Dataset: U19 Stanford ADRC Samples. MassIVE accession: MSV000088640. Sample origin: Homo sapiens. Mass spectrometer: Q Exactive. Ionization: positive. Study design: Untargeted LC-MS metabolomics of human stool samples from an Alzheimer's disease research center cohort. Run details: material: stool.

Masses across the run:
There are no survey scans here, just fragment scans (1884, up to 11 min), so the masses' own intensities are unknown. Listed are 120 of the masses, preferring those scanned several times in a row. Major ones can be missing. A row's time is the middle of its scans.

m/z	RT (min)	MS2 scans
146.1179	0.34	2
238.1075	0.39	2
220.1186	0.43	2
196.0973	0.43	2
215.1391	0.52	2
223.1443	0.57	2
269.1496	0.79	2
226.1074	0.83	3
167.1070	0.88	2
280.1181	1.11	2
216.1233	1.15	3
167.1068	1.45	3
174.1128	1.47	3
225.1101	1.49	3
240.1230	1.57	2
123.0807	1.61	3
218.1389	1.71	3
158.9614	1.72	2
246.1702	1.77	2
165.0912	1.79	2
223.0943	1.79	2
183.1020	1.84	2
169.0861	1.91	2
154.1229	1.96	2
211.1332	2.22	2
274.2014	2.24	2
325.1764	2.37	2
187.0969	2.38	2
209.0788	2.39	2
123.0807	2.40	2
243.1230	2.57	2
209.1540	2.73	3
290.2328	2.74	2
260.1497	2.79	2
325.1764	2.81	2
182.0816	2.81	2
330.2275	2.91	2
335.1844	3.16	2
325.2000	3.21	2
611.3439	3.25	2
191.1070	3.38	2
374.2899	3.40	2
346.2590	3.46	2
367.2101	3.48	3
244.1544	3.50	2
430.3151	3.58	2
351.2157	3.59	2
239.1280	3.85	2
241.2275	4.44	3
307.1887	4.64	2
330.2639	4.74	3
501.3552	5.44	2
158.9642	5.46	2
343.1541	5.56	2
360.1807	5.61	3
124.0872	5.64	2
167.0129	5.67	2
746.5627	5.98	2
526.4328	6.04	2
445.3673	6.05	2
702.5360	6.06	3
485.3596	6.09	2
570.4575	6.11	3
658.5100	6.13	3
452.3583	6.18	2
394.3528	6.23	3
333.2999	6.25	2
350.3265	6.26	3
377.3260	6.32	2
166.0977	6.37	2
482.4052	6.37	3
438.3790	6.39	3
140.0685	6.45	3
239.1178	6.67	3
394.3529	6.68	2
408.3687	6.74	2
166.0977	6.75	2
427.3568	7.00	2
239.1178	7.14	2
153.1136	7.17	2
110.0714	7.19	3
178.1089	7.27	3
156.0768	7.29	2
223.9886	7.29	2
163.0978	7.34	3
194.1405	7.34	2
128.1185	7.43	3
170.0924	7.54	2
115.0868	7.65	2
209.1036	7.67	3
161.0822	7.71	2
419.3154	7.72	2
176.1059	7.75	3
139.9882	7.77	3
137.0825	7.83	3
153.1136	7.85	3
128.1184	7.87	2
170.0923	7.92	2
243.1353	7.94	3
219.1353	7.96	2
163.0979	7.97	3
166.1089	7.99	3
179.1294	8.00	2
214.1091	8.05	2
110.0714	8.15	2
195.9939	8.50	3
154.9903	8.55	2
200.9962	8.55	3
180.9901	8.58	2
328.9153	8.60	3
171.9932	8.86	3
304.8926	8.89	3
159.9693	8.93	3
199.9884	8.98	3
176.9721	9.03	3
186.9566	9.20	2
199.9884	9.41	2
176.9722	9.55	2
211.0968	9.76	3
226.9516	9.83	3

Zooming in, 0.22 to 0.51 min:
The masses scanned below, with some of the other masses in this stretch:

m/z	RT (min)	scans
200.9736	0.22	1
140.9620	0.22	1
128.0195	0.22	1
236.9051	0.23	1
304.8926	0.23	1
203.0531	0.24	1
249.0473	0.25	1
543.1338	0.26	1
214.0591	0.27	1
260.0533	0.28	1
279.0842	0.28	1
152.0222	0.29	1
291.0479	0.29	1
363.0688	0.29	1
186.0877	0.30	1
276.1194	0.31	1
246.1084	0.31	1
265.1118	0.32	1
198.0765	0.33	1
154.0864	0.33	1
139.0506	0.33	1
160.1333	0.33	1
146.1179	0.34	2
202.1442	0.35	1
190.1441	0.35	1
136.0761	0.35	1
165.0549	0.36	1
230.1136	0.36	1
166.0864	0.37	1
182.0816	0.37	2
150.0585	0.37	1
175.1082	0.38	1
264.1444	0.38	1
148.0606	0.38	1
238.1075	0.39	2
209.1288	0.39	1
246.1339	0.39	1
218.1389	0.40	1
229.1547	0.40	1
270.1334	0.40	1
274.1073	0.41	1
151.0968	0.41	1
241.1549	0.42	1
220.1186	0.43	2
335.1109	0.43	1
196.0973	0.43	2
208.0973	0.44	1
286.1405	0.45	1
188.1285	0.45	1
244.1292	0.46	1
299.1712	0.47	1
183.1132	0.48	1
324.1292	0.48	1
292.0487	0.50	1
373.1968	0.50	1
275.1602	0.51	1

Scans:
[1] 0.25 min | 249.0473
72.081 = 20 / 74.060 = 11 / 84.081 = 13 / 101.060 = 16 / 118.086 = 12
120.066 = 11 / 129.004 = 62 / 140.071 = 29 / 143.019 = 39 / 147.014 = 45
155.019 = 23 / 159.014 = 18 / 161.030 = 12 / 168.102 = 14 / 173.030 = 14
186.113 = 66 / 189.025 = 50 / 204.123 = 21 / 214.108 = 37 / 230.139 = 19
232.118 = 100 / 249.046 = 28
Fragments with one fitting formula: 140.071 C7H10NO2+, 101.060 C5H9O2+, 74.060 C3H8NO+.

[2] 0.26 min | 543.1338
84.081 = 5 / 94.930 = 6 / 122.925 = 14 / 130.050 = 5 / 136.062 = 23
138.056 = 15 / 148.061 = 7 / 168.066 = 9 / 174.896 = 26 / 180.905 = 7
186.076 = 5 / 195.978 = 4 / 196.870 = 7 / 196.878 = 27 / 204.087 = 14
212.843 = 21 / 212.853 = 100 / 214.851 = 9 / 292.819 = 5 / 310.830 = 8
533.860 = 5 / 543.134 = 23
Fragments with one fitting formula: 168.066 C8H10NO3+, 148.061 C5H10NO4+, 138.056 C7H8NO2+, 136.062 C5H6N5+, 130.050 C5H8NO3+.

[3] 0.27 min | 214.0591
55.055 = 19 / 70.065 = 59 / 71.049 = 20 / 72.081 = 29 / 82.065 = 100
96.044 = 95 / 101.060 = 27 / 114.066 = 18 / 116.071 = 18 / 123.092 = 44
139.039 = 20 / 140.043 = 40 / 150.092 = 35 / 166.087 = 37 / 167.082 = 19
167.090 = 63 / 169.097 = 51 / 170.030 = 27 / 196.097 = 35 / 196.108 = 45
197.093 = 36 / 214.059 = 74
Ion formula probably C6H13KN3O3+. This scan alone may not settle the call.

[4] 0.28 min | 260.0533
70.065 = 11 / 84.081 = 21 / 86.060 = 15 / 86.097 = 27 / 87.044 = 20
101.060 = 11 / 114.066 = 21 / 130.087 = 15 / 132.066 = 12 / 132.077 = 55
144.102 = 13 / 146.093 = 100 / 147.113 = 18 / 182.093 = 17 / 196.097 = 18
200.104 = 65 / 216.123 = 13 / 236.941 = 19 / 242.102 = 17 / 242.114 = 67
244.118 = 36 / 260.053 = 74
Ion formula probably C6H15NO8P+. This scan alone may not settle the call.

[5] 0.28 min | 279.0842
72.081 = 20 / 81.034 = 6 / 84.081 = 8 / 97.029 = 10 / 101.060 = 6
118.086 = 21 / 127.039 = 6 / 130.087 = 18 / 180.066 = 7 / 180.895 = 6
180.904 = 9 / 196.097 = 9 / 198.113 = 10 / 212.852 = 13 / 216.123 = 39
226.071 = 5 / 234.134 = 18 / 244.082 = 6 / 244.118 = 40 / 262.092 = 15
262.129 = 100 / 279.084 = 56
Fragments with one fitting formula: 130.087 C6H12NO2+, 127.039 C6H7O3+, 118.086 C5H12NO2+, 101.060 C5H9O2+, 97.029 C5H5O2+, 84.081 C5H10N+, 81.034 C5H5O+, 72.081 C4H10N+.

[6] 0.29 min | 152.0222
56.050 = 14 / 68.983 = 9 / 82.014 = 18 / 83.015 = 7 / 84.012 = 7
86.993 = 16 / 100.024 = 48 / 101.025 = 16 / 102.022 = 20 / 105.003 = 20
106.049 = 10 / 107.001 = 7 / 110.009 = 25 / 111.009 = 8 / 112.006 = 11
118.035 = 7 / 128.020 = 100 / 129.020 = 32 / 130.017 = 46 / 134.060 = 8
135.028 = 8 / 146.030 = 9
Not annotated.

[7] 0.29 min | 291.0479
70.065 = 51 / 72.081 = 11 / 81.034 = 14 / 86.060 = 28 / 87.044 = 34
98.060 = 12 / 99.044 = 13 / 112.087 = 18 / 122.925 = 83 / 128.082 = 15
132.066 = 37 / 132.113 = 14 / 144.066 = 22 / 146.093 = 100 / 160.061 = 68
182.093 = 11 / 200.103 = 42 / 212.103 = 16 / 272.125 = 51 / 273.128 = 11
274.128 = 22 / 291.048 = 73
Fragments with one fitting formula: 160.061 C6H10NO4+, 144.066 C6H10NO3+, 132.066 C5H10NO3+, 128.082 C5H10N3O+, 112.087 C5H10N3+, 99.044 C5H7O2+, 98.060 C5H8NO+, 87.044 C4H7O2+, 86.060 C4H8NO+, 81.034 C5H5O+, 72.081 C4H10N+, 70.065 C4H8N+.

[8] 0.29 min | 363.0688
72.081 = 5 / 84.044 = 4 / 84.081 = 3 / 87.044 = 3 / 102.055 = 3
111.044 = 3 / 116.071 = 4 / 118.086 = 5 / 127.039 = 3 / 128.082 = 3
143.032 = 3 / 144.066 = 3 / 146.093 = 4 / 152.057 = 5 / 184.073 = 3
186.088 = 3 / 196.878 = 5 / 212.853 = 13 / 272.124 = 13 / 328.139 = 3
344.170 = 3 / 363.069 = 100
Fragments with one fitting formula: 146.093 C5H12N3O2+, 144.066 C6H10NO3+, 128.082 C5H10N3O+, 127.039 C6H7O3+, 118.086 C5H12NO2+, 116.071 C5H10NO2+, 111.044 C6H7O2+, 102.055 C4H8NO2+, 87.044 C4H7O2+, 84.081 C5H10N+, 84.044 C4H6NO+, 72.081 C4H10N+.

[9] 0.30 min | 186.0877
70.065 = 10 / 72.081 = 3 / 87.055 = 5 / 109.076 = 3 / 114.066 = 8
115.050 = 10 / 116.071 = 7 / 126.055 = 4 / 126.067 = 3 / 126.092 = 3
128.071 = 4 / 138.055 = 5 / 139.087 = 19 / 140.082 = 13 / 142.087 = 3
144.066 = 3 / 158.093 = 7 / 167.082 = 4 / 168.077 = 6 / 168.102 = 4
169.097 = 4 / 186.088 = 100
Ion formula probably C7H12N3O3+.
Peak formulas, by exact mass: m/z 70.065 C4H8N+ (C3H4N2O3 lost); m/z 72.081 C4H10N+ (C3H2N2O3 lost); m/z 87.055 C3H7N2O+ (C4H5NO2 lost); m/z 109.076 C6H9N2+ (CH3NO3 lost); m/z 114.066 C4H8N3O+ (C3H4O2 lost); m/z 115.050 C4H7N2O2+ (C3H5NO lost); m/z 116.071 C5H10NO2+ (C2H2N2O lost); m/z 126.055 C6H8NO2+ (CH4N2O lost); m/z 126.067 C5H8N3O+ (C2H4O2 lost); m/z 128.071 C6H10NO2+ (CH2N2O lost); m/z 140.082 C6H10N3O+ (CH2O2 lost); m/z 144.066 C6H10NO3+ (CH2N2 lost); m/z 158.093 C6H12N3O2+ (CO lost); m/z 168.077 C7H10N3O2+ (H2O lost); m/z 186.088 precursor

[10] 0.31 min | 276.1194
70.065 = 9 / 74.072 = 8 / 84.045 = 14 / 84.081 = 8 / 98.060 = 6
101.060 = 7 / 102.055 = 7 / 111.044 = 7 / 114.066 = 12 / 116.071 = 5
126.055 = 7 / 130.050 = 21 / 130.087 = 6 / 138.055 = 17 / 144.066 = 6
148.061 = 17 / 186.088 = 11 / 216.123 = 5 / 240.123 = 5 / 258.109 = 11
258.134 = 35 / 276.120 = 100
Ion formula probably C10H18N3O6+.
Peak formulas, by exact mass: m/z 70.065 C4H8N+; m/z 84.045 C4H6NO+ (C6H12N2O5 lost); m/z 84.081 C5H10N+ (C5H8N2O6 lost); m/z 98.060 C5H8NO+ (C5H10N2O5 lost); m/z 101.060 C5H9O2+ (C5H9N3O4 lost); m/z 102.055 C4H8NO2+ (C6H10N2O4 lost); m/z 111.044 C6H7O2+ (C4H11N3O4 lost); m/z 114.066 C4H8N3O+ (C6H10O5 lost); m/z 116.071 C5H10NO2+ (C5H8N2O4 lost); m/z 126.055 C6H8NO2+ (C4H10N2O4 lost); m/z 130.050 C5H8NO3+ (C5H10N2O3 lost); m/z 130.087 C6H12NO2+ (C4H6N2O4 lost); m/z 138.055 C7H8NO2+ (C3H10N2O4 lost); m/z 144.066 C6H10NO3+ (C4H8N2O3 lost); m/z 148.061 C5H10NO4+ (C5H8N2O2 lost); m/z 186.088 C7H12N3O3+ (C3H6O3 lost); m/z 258.109 C10H16N3O5+ (H2O lost); m/z 276.120 precursor

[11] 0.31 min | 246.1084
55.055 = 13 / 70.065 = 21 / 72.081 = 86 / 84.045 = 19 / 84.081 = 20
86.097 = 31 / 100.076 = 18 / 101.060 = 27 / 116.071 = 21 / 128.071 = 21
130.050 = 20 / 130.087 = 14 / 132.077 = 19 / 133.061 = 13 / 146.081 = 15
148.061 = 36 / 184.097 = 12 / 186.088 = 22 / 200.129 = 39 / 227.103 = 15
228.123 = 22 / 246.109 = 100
The ion is C9H16N3O5+. This scan alone may not settle the call.
Peak formulas, by exact mass: m/z 55.055 C4H7+ (C5H9N3O5 lost); m/z 70.065 C4H8N+ (C5H8N2O5 lost); m/z 72.081 C4H10N+ (C5H6N2O5 lost); m/z 84.045 C4H6NO+ (C5H10N2O4 lost); m/z 84.081 C5H10N+ (C4H6N2O5 lost); m/z 86.097 C5H12N+ (C4H4N2O5 lost); m/z 100.076 C5H10NO+ (C4H6N2O4 lost); m/z 101.060 C5H9O2+ (C4H7N3O3 lost); m/z 116.071 C5H10NO2+ (C4H6N2O3 lost); m/z 128.071 C6H10NO2+ (C3H6N2O3 lost); m/z 130.050 C5H8NO3+ (C4H8N2O2 lost); m/z 130.087 C6H12NO2+ (C3H4N2O3 lost); m/z 132.077 C4H10N3O2+ (C5H6O3 lost); m/z 133.061 C4H9N2O3+ (C5H7NO2 lost); m/z 146.081 C6H12NO3+ (C3H4N2O2 lost); m/z 148.061 C5H10NO4+ (C4H6N2O lost); m/z 186.088 C7H12N3O3+ (C2H4O2 lost); m/z 246.109 precursor

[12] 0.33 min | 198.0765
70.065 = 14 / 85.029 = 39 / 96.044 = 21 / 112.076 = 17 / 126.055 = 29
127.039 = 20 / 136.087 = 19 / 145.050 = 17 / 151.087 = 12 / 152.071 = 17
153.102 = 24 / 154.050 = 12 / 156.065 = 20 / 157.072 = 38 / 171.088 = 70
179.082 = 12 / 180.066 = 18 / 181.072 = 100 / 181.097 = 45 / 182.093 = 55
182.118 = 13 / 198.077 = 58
Precursor loses H2O to 180.066, CH2O2 to 152.071, C3H2O3 to 112.076. Fragments with one fitting formula: 154.050 C7H8NO3+, 152.071 C8H10NO2+, 145.050 C6H9O4+, 127.039 C6H7O3+, 126.055 C6H8NO2+, 112.076 C6H10NO+, 96.044 C5H6NO+, 85.029 C4H5O2+, 70.065 C4H8N+.

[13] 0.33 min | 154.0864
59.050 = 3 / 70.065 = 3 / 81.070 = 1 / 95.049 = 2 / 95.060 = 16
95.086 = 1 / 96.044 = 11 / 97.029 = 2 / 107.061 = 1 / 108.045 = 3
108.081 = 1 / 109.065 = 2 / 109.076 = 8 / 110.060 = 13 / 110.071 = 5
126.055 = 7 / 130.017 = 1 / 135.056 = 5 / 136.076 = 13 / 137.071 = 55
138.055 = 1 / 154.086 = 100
Ion formula probably C8H12NO2+.

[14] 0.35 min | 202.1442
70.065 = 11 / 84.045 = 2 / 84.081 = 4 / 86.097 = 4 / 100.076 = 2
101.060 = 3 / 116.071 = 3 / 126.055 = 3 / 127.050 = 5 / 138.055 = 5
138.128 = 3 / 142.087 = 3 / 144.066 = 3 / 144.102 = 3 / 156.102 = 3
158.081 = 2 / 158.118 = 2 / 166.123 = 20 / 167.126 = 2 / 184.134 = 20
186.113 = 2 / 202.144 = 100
C10H20NO3+; most likely C10H19NO3 as [M+H]+. No structure assigned. This scan alone may not settle the call.
Peak formulas, by exact mass: m/z 70.065 C4H8N+ (C6H12O3 lost); m/z 84.045 C4H6NO+ (C6H14O2 lost); m/z 84.081 C5H10N+ (C5H10O3 lost); m/z 86.097 C5H12N+ (C5H8O3 lost); m/z 100.076 C5H10NO+ (C5H10O2 lost); m/z 101.060 C5H9O2+ (C5H11NO lost); m/z 116.071 C5H10NO2+ (C5H10O lost); m/z 138.128 C9H16N+ (CH2O2 + H2O lost); m/z 142.087 C7H12NO2+ (C3H8O lost); m/z 144.066 C6H10NO3+ (C4H10 lost); m/z 144.102 C7H14NO2+ (C3H6O lost); m/z 156.102 C8H14NO2+ (C2H6O lost); m/z 158.081 C7H12NO3+ (C3H8 lost); m/z 158.118 C8H16NO2+ (C2H4O lost); m/z 166.123 C10H16NO+ (2 H2O lost); m/z 184.134 C10H18NO2+ (H2O lost); m/z 186.113 C9H16NO3+ (CH4 lost); m/z 202.144 precursor

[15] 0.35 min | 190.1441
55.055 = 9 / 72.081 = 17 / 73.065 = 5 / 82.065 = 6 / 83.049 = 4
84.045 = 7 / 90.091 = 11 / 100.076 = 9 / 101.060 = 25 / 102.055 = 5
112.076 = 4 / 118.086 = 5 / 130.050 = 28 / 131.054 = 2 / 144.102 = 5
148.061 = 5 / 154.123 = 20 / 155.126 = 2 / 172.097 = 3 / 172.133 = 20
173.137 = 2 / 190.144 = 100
C9H20NO3+; most likely C9H19NO3 as [M+H]+. No structure assigned.
Peak formulas, by exact mass: m/z 55.055 C4H7+ (C5H13NO3 lost); m/z 72.081 C4H10N+ (C5H10O3 lost); m/z 73.065 C4H9O+ (C5H11NO2 lost); m/z 82.065 C5H8N+; m/z 83.049 C5H7O+; m/z 84.045 C4H6NO+; m/z 90.091 C4H12NO+ (C5H8O2 lost); m/z 100.076 C5H10NO+ (C4H10O2 lost); m/z 101.060 C5H9O2+ (C4H11NO lost); m/z 102.055 C4H8NO2+ (C5H12O lost); m/z 112.076 C6H10NO+; m/z 118.086 C5H12NO2+ (C4H8O lost); m/z 144.102 C7H14NO2+ (C2H6O lost); m/z 154.123 C9H16NO+ (2 H2O lost); m/z 172.133 C9H18NO2+ (H2O lost); m/z 190.144 precursor

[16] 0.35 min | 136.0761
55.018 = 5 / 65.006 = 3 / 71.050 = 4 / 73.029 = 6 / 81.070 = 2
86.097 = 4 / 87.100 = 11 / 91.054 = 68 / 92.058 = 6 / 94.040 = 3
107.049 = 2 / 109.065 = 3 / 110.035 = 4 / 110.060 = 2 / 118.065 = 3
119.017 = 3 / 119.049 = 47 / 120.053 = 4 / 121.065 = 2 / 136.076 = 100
The ion is C8H10NO+.
Peak formulas, by exact mass: m/z 55.018 C3H3O+ (C5H7N lost); m/z 71.050 C4H7O+ (C4H3N lost); m/z 91.054 C7H7+ (CH3NO lost); m/z 109.065 C7H9O+ (HCN lost); m/z 119.049 C8H7O+ (NH3 lost); m/z 136.076 precursor

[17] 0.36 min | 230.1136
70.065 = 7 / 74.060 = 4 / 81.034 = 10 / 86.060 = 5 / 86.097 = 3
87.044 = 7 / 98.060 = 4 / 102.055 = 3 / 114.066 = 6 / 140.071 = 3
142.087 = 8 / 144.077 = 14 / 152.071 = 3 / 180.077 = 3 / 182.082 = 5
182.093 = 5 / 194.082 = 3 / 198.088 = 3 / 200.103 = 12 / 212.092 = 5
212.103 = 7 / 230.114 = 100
The ion is C9H16N3O4+.
Peak formulas, by exact mass: m/z 70.065 C4H8N+ (C5H8N2O4 lost); m/z 74.060 C3H8NO+ (C6H8N2O3 lost); m/z 81.034 C5H5O+ (C4H11N3O3 lost); m/z 86.060 C4H8NO+ (C5H8N2O3 lost); m/z 86.097 C5H12N+ (C4H4N2O4 lost); m/z 87.044 C4H7O2+ (C5H9N3O2 lost); m/z 98.060 C5H8NO+ (C4H8N2O3 lost); m/z 102.055 C4H8NO2+ (C5H8N2O2 lost); m/z 114.066 C4H8N3O+ (C5H8O3 lost); m/z 140.071 C7H10NO2+ (C2H6N2O2 lost); m/z 142.087 C7H12NO2+ (C2H4N2O2 lost); m/z 144.077 C5H10N3O2+ (C4H6O2 lost); m/z 152.071 C8H10NO2+ (CH6N2O2 lost); m/z 180.077 C8H10N3O2+; m/z 182.093 C8H12N3O2+ (CH4O2 lost); m/z 198.088 C8H12N3O3+ (CH4O lost); m/z 200.103 C8H14N3O3+ (CH2O lost); m/z 212.103 C9H14N3O3+ (H2O lost); m/z 230.114 precursor

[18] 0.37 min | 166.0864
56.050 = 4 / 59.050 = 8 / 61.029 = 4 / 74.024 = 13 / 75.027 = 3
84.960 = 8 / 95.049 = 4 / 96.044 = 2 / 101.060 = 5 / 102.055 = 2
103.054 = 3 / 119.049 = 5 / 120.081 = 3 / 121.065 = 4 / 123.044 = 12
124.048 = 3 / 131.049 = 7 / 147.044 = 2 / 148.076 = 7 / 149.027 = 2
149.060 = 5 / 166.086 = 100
The ion is C9H12NO2+.
Peak formulas, by exact mass: m/z 56.050 C3H6N+ (C6H6O2 lost); m/z 59.050 C3H7O+ (C6H5NO lost); m/z 61.029 C2H5O2+ (C7H7N lost); m/z 74.024 C2H4NO2+ (C7H8 lost); m/z 95.049 C6H7O+ (C3H5NO lost); m/z 96.044 C5H6NO+ (C4H6O lost); m/z 101.060 C5H9O2+ (C4H3N lost); m/z 102.055 C4H8NO2+ (C5H4 lost); m/z 103.054 C8H7+ (CH5NO2 lost); m/z 119.049 C8H7O+ (CH5NO lost); m/z 120.081 C8H10N+ (CH2O2 lost); m/z 121.065 C8H9O+ (CH3NO lost); m/z 123.044 C7H7O2+ (C2H5N lost); m/z 131.049 C9H7O+ (H2O + NH3 lost); m/z 148.076 C9H10NO+ (H2O lost); m/z 149.060 C9H9O2+ (NH3 lost); m/z 166.086 precursor

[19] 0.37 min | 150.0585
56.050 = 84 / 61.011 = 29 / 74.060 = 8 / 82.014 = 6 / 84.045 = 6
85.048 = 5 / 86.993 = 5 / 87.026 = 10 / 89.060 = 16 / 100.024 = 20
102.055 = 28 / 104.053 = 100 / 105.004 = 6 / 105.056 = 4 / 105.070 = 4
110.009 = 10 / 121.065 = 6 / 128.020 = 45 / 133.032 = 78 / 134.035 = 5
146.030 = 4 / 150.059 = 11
[M+H]+ of C5H11NO2S. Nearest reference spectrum Methionine, CSCCC(N)C(=O)O; the fit is partial, so an isomer is as likely.
Peak formulas, by exact mass: m/z 56.050 C3H6N+ (C2H6O2S lost); m/z 61.011 C2H5S+ (C3H7NO2 lost); m/z 74.060 C3H8NO+ (C2H4OS lost); m/z 84.045 C4H6NO+; m/z 87.026 C4H7S+ (CH5NO2 lost); m/z 102.055 C4H8NO2+ (CH4S lost); m/z 104.053 C4H10NS+ (CH2O2 lost); m/z 133.032 C5H9O2S+ (NH3 lost); m/z 150.059 precursor

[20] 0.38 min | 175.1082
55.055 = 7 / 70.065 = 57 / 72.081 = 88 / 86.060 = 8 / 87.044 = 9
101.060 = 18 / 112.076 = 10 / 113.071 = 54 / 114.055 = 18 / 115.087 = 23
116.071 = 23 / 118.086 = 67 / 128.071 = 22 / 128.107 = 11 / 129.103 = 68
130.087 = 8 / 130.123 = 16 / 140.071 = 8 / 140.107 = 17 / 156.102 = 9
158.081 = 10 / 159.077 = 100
Likely Gly-Val, CC(C)C(NC(=O)CN)C(=O)O or a close isomer (C7H14N2O3, [M+H]+).
Peak formulas, by exact mass: m/z 55.055 C4H7+ (C3H8N2O3 lost); m/z 70.065 C4H8N+ (C3H7NO3 lost); m/z 72.081 C4H10N+ (C3H5NO3 lost); m/z 86.060 C4H8NO+ (C3H7NO2 lost); m/z 87.044 C4H7O2+ (C3H8N2O lost); m/z 101.060 C5H9O2+ (C2H6N2O lost); m/z 112.076 C6H10NO+ (CH5NO2 lost); m/z 113.071 C5H9N2O+ (C2H6O2 lost); m/z 114.055 C5H8NO2+ (C2H7NO lost); m/z 115.087 C5H11N2O+ (C2H4O2 lost); m/z 116.071 C5H10NO2+ (C2H5NO lost); m/z 118.086 C5H12NO2+ (C2H3NO lost); m/z 128.071 C6H10NO2+ (CH5NO lost); m/z 129.103 C6H13N2O+ (CH2O2 lost); m/z 130.087 C6H12NO2+ (CH3NO lost); m/z 140.071 C7H10NO2+ (H2O + NH3 lost); m/z 158.081 C7H12NO3+ (NH3 lost); m/z 159.077 C6H11N2O3+ (CH4 lost)

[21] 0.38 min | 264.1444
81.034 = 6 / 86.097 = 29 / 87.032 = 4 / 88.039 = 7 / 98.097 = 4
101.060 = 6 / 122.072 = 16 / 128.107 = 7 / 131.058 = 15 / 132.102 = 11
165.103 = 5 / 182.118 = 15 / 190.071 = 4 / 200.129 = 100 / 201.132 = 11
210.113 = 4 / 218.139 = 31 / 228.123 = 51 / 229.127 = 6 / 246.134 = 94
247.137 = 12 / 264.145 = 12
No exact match. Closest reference: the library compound, CC(C)CC(NC(C=O)C(O)C(O)C(O)CO)C(=O)O ([M+H]+ 294.1547), shifted by -30.0106 (-CH2O). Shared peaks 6, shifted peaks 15. So [M+H]+ of C11H21NO6. The formula is firmer than the structure.
Peak formulas, by exact mass: m/z 86.097 C5H12N+ (C6H10O6 lost); m/z 88.039 C3H6NO2+ (C8H16O4 lost); m/z 98.097 C6H12N+ (C5H10O6 lost); m/z 128.107 C7H14NO+ (C4H8O5 lost); m/z 132.102 C6H14NO2+ (C5H8O4 lost); m/z 182.118 C10H16NO2+; m/z 190.071 C7H12NO5+ (C4H10O lost); m/z 200.129 C10H18NO3+ (CH2O2 + H2O lost); m/z 210.113 C11H16NO3+ (3 H2O lost); m/z 218.139 C10H20NO4+ (CH2O2 lost); m/z 228.123 C11H18NO4+ (2 H2O lost); m/z 246.134 C11H20NO5+ (H2O lost); m/z 264.145 precursor

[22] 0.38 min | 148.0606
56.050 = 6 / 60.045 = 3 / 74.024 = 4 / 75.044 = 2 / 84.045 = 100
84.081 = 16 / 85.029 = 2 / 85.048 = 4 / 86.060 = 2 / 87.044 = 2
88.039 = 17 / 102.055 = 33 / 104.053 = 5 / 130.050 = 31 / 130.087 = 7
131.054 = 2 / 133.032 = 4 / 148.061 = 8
glutamic acid, NC(CCC(=O)O)C(=O)O; C5H9NO4, [M+H]+. No standard was run.
Possible structures for C5H9NO4 [M+H]+ (probability): glutamic acid, NC(CCC(=O)O)C(=O)O, p=91%; other, p=9%
Peak formulas, by exact mass: m/z 56.050 C3H6N+ (C2H4O4 lost); m/z 84.045 C4H6NO+ (CH2O2 + H2O lost); m/z 88.039 C3H6NO2+ (C2H4O2 lost); m/z 102.055 C4H8NO2+ (CH2O2 lost); m/z 130.050 C5H8NO3+ (H2O lost); m/z 148.061 precursor

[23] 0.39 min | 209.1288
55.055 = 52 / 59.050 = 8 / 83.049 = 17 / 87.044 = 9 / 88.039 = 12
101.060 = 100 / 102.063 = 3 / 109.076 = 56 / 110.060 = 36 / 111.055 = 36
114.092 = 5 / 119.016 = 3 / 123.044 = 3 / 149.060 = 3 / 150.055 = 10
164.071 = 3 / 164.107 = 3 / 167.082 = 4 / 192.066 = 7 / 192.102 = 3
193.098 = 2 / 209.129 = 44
Ion formula probably C11H17N2O2+.
Peak formulas, by exact mass: m/z 55.055 C4H7+ (C7H10N2O2 lost); m/z 59.050 C3H7O+ (C8H10N2O lost); m/z 83.049 C5H7O+ (C6H10N2O lost); m/z 87.044 C4H7O2+ (C7H10N2 lost); m/z 88.039 C3H6NO2+ (C8H11N lost); m/z 101.060 C5H9O2+ (C6H8N2 lost); m/z 109.076 C6H9N2+ (C5H8O2 lost); m/z 110.060 C6H8NO+ (C5H9NO lost); m/z 111.055 C5H7N2O+ (C6H10O lost); m/z 114.092 C6H12NO+ (C5H5NO lost); m/z 150.055 C8H8NO2+ (C3H9N lost); m/z 167.082 C8H11N2O2+ (C3H6 lost); m/z 209.129 precursor

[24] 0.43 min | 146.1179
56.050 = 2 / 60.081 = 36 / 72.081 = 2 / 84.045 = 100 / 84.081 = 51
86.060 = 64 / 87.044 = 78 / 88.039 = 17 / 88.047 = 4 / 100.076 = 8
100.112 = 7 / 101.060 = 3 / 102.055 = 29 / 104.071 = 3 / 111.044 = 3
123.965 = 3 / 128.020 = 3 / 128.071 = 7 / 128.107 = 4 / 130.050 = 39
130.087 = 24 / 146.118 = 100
The ion is C7H16NO2+.
Peak formulas, by exact mass: m/z 60.081 C3H10N+ (C4H6O2 lost); m/z 84.045 C4H6NO+; m/z 84.081 C5H10N+ (C2H6O2 lost); m/z 86.060 C4H8NO+ (C3H8O lost); m/z 87.044 C4H7O2+ (C3H9N lost); m/z 88.039 C3H6NO2+ (C4H10 lost); m/z 100.076 C5H10NO+ (C2H6O lost); m/z 100.112 C6H14N+ (CH2O2 lost); m/z 102.055 C4H8NO2+ (C3H8 lost); m/z 130.087 C6H12NO2+ (CH4 lost); m/z 146.118 precursor

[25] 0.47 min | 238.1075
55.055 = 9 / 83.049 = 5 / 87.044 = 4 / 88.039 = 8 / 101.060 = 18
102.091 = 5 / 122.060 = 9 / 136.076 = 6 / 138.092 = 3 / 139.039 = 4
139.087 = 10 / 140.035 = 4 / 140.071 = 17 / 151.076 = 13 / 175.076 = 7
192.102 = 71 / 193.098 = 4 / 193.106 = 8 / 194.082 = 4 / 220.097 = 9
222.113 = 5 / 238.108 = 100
The ion is C12H16NO4+.
Peak formulas, by exact mass: m/z 55.055 C4H7+ (C8H9NO4 lost); m/z 83.049 C5H7O+ (C7H9NO3 lost); m/z 87.044 C4H7O2+ (C8H9NO2 lost); m/z 88.039 C3H6NO2+ (C9H10O2 lost); m/z 101.060 C5H9O2+ (C7H7NO2 lost); m/z 102.091 C5H12NO+ (C7H4O3 lost); m/z 122.060 C7H8NO+ (C5H8O3 lost); m/z 136.076 C8H10NO+ (C4H6O3 lost); m/z 138.092 C8H12NO+ (C4H4O3 lost); m/z 139.039 C7H7O3+ (C5H9NO lost); m/z 140.035 C6H6NO3+ (C6H10O lost); m/z 140.071 C7H10NO2+ (C5H6O2 lost); m/z 151.076 C9H11O2+ (C3H5NO2 lost); m/z 175.076 C11H11O2+ (CH5NO2 lost); m/z 192.102 C11H14NO2+ (CH2O2 lost); m/z 194.082 C10H12NO3+ (C2H4O lost); m/z 220.097 C12H14NO3+ (H2O lost); m/z 238.108 precursor

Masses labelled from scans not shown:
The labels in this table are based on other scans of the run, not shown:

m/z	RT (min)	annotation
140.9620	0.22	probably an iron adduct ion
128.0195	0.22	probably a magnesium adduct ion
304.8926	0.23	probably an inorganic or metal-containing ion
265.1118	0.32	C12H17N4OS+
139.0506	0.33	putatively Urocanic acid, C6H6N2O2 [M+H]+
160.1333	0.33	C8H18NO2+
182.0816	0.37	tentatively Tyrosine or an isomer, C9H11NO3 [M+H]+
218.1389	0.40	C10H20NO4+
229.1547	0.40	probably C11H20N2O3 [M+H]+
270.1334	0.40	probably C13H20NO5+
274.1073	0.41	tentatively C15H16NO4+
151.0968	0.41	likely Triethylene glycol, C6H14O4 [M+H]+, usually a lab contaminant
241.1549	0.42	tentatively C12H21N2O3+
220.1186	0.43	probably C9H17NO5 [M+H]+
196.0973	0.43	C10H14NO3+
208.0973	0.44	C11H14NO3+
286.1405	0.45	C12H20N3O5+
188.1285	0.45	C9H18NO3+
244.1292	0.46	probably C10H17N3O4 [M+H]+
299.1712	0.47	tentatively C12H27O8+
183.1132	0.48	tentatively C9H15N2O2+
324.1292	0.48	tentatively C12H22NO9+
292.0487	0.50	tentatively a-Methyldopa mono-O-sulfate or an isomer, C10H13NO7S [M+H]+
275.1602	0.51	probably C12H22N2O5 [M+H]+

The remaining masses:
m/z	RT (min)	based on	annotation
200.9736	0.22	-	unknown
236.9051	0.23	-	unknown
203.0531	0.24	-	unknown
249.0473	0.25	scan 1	unknown
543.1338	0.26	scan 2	unknown
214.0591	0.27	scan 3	tentatively C6H13KN3O3+
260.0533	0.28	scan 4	tentatively C6H15NO8P+
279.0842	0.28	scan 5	unknown
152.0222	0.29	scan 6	unknown
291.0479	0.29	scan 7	unknown
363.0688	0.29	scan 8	unknown
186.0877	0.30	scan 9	tentatively C7H12N3O3+
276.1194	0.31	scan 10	tentatively C10H18N3O6+
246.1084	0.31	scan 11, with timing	probably C9H16N3O5+, though it may just be [M+2Na-H]+ of the molecule that gives 202.1442 (C10H19NO3)
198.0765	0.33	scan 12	unknown
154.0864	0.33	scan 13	tentatively C8H12NO2+
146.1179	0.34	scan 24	C7H16NO2+
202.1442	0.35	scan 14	probably C10H19NO3 [M+H]+
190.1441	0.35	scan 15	probably C9H19NO3 [M+H]+
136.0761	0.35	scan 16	C8H10NO+
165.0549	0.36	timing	probably [M+H-NH3]+ of the molecule that gives 182.0816 (tentatively Tyrosine or an isomer)
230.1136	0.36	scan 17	C9H16N3O4+
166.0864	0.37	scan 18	C9H12NO2+
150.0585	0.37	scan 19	tentatively Methionine or an isomer, C5H11NO2S [M+H]+
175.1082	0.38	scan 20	likely Gly-Val or an isomer, C7H14N2O3 [M+H]+
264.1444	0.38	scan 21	probably C11H21NO6 [M+H]+
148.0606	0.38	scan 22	glutamic acid, C5H9NO4 [M+H]+
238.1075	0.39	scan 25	C12H16NO4+
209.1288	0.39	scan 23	tentatively C11H17N2O2+
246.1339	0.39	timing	probably [M+H-H2O]+ of the molecule that gives 264.1444 (C11H21NO6)
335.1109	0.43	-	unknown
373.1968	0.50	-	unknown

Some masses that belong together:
- At 0.37 min, 2 masses probably come from one molecule, tentatively Tyrosine or an isomer (C9H11NO3): 182.0816 [M+H]+ and 165.0549 [M+H-NH3]+.
- At 0.38 min, 2 masses probably come from one molecule, C11H21NO6: 264.1444 [M+H]+ and 246.1339 [M+H-H2O]+.